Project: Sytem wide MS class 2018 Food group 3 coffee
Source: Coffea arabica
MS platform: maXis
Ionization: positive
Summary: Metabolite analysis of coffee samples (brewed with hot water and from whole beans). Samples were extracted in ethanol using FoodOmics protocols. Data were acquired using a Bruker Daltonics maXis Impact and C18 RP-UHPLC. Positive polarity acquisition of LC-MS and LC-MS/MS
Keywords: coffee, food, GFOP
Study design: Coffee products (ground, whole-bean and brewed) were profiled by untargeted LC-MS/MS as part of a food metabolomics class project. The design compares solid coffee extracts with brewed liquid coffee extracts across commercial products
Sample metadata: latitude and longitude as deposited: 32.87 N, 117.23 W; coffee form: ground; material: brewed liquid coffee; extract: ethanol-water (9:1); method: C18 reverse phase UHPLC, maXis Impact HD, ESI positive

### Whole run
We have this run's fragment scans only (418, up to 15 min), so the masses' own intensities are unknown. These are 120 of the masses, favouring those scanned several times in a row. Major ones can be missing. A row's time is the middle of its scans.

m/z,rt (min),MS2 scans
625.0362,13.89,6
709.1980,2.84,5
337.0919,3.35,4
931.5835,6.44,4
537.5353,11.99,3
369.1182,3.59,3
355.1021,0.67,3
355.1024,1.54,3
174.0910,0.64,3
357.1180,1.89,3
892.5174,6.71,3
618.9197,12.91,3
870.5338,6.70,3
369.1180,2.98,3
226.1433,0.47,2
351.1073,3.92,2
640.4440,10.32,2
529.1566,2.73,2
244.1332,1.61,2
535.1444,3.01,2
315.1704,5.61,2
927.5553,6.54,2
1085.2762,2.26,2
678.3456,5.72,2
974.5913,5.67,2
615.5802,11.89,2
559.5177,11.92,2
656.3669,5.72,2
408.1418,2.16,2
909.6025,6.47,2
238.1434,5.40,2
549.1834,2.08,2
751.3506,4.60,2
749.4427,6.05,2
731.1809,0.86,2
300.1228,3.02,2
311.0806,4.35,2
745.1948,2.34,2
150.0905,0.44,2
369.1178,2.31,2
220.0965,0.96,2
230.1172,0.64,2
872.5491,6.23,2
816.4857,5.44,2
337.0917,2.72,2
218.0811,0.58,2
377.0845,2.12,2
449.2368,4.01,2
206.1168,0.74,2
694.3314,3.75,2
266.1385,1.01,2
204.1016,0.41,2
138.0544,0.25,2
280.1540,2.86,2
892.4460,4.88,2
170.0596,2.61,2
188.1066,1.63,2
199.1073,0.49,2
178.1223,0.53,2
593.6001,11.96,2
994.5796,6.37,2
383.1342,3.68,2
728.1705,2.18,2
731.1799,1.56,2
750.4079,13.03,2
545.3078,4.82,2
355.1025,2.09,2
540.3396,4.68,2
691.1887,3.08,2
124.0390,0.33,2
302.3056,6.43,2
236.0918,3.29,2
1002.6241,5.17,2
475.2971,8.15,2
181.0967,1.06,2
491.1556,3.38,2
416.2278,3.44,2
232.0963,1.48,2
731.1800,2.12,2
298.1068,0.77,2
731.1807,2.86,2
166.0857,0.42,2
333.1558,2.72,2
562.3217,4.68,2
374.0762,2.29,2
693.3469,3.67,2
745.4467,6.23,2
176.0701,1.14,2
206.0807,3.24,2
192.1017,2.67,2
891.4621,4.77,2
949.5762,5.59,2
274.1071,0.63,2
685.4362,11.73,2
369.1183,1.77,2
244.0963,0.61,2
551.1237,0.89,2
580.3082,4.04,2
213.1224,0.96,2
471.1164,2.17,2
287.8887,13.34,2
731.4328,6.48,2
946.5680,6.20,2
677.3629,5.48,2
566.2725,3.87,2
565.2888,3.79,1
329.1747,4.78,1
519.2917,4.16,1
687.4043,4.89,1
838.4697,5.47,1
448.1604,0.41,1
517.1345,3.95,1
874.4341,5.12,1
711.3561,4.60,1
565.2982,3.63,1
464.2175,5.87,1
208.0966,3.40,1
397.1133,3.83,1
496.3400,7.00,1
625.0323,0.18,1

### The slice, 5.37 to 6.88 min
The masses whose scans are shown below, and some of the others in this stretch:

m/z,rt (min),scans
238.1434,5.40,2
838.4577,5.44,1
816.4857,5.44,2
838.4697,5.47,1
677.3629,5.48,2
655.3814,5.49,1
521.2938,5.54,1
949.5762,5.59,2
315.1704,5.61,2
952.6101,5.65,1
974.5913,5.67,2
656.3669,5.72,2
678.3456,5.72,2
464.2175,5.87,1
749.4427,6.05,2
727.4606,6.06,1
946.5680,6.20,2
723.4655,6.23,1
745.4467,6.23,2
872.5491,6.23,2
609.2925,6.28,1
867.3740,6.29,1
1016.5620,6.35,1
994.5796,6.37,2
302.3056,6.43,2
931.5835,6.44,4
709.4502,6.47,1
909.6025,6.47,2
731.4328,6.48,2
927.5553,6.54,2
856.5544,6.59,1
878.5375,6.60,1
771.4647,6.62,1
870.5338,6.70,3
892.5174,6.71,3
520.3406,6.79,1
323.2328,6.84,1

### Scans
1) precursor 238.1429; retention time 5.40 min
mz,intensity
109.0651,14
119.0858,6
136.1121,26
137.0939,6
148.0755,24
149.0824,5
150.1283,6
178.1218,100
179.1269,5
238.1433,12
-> Ion C13H20NO3+, likely [M+H]+ of C13H19NO3; structure open.
Peak assignments:
- m/z 238.1433 precursor
- m/z 178.1218 C11H16NO+
- m/z 150.1283 C10H16N+
- m/z 148.0755 C9H10NO+
- m/z 136.1121 C9H14N+
- m/z 119.0858 C9H11+
- m/z 109.0651 C7H9O+

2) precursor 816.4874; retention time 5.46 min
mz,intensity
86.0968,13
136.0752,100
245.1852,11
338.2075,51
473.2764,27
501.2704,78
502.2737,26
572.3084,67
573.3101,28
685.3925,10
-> Ion C41H66N7O10+, likely [M+H]+ of C41H65N7O10; structure open.
Peak assignments:
- m/z 572.3084 C29H42N5O7+
- m/z 245.1852 C12H25N2O3+
- m/z 136.0752 C8H10NO+
- m/z 86.0968 C5H12N+

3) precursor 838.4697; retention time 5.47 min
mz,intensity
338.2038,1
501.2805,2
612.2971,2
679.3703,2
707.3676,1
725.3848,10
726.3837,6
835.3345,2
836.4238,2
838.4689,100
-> Appears at about the same time as scan 2, and the two masses fit one molecule, C41H65N7O10, as [M+H]+ there and [M+Na]+ here. So this ion is probably C41H65N7NaO10+.

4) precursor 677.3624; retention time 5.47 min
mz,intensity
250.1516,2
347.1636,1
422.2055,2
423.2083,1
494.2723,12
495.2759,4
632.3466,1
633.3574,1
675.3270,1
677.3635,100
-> Ion formula probably C34H50N6NaO7+.

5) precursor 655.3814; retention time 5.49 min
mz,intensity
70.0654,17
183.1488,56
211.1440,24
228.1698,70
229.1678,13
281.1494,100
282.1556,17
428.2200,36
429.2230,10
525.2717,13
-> Ion C34H51N6O7+, likely [M+H]+ of C34H50N6O7; structure open.
Peak assignments:
- m/z 428.2200 C23H30N3O5+
- m/z 229.1678 C15H21N2+
- m/z 228.1698 C11H22N3O2+
- m/z 211.1440 C11H19N2O2+
- m/z 183.1488 C10H19N2O+
- m/z 70.0654 C4H8N+

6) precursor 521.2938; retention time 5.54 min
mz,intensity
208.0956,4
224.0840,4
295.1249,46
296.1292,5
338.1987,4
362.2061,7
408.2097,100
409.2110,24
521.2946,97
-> Ion C24H42N4NaO7+, likely [M+Na]+ of C24H42N4O7; structure open. Likely class: Carboxylic acids and derivatives.

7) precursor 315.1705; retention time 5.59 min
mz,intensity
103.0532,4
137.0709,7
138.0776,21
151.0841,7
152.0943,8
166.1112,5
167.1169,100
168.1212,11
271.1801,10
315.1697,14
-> Ion formula probably C18H23N2O3+.
Peak assignments:
- m/z 315.1697 precursor
- m/z 271.1801 C17H23N2O+
- m/z 167.1169 C9H15N2O+
- m/z 138.0776 C7H10N2O+•
- m/z 137.0709 C7H9N2O+

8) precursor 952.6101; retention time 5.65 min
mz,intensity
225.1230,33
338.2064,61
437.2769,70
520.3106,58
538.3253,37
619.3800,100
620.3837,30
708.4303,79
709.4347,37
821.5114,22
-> Ion formula probably C46H82N9O12+.
Peak assignments:
- m/z 225.1230 C11H17N2O3+

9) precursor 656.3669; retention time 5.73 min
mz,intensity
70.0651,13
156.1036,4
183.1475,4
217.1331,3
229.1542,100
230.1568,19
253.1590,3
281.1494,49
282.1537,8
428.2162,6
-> Ion formula probably C34H50N5O8+.
Peak assignments:
- m/z 281.1494 C14H21N2O4+
- m/z 229.1542 C11H21N2O3+
- m/z 70.0651 C4H8N+

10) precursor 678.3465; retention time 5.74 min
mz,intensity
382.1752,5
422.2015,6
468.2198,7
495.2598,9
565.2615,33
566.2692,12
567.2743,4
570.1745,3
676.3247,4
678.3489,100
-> Ion formula probably C34H49N5NaO8+.

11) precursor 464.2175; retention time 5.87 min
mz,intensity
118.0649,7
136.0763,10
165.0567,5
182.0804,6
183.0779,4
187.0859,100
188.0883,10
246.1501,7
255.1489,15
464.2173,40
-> Ion formula C26H30N3O5+; adduct and structure open. Likely class: Carboxylic acids and derivatives.
Peak assignments:
- m/z 464.2173 precursor
- m/z 255.1489 C16H19N2O+
- m/z 246.1501 C15H20NO2+
- m/z 187.0859 C11H11N2O+
- m/z 182.0804 C9H12NO3+
- m/z 136.0763 C8H10NO+
- m/z 118.0649 C8H8N+

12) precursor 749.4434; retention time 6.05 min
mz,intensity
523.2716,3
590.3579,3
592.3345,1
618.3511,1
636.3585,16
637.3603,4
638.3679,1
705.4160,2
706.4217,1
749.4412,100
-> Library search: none. No confident formula.

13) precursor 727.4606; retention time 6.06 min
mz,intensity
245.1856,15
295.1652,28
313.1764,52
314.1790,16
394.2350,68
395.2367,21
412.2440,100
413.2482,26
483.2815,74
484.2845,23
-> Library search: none. No confident formula.

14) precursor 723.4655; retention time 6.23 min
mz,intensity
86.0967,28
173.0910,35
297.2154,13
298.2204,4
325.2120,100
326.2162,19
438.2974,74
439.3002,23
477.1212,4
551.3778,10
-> Ion C36H63N6O9+, likely [M+H]+ of C36H62N6O9; structure open.
Peak assignments:
- m/z 173.0910 C7H13N2O3+
- m/z 86.0967 C5H12N+

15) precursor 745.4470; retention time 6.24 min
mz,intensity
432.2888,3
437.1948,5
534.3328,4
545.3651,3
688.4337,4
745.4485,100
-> Comes out with scan 14, and together they fit one molecule, C36H62N6O9, as [M+H]+ there and [M+Na]+ here. So this ion is probably C36H62N6NaO9+.
Peak assignments:
- m/z 745.4485 precursor
- m/z 688.4337 C35H61N4NaO8+•
- m/z 432.2888 C27H39NNaO2+

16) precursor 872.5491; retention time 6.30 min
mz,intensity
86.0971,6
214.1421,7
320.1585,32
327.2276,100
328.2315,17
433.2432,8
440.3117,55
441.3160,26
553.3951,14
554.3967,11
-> Ion C45H74N7O10+, likely [M+H]+ of C45H73N7O10; structure open. Likely class: Carboxylic acids and derivatives.
Peak assignments:
- m/z 86.0971 C5H12N+

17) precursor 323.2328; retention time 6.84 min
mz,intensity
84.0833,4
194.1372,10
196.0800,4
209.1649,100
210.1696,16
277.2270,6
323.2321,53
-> Ion formula probably C18H31N2O3+.
Peak assignments:
- m/z 323.2321 precursor
- m/z 277.2270 C17H29N2O+
- m/z 209.1649 C12H21N2O+

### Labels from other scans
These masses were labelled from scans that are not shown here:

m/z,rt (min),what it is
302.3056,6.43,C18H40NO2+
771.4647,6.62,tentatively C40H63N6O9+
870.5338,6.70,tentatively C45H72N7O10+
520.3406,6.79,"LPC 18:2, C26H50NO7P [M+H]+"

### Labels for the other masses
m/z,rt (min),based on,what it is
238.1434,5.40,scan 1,probably C13H19NO3 [M+H]+
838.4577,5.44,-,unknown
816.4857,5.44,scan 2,probably C41H65N7O10 [M+H]+
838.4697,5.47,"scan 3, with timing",probably [M+Na]+ of the molecule that gives 816.4857 (C41H65N7O10)
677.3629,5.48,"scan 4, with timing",probably [M+Na]+ of the molecule that gives 655.3814 (C34H50N6O7)
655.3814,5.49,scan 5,probably C34H50N6O7 [M+H]+
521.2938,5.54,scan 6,probably C24H42N4O7 [M+Na]+
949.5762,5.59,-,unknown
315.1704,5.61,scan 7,tentatively C18H23N2O3+
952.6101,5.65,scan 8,tentatively C46H82N9O12+
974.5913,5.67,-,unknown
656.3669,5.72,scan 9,tentatively C34H50N5O8+
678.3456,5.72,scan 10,tentatively C34H49N5NaO8+
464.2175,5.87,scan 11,C26H30N3O5+
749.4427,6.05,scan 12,unknown
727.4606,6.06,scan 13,unknown
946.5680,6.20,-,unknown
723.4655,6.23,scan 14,probably C36H62N6O9 [M+H]+
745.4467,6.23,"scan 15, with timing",probably [M+Na]+ of the molecule that gives 723.4655 (C36H62N6O9)
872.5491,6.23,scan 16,probably C45H73N7O10 [M+H]+
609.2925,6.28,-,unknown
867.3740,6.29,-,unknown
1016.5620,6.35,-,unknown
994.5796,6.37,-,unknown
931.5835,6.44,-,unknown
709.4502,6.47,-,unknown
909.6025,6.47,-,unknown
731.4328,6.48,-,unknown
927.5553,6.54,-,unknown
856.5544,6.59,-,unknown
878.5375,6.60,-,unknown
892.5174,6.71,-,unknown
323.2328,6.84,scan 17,tentatively C18H31N2O3+

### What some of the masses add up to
- At 5.44 min, 2 masses probably come from one molecule, C41H65N7O10: 816.4857 [M+H]+ and 838.4697 [M+Na]+.
- At 5.49 min, 2 masses probably come from one molecule, C34H50N6O7: 655.3814 [M+H]+ and 677.3629 [M+Na]+.
- At 6.23 min, 2 masses probably come from one molecule, C36H62N6O9: 723.4655 [M+H]+ and 745.4467 [M+Na]+.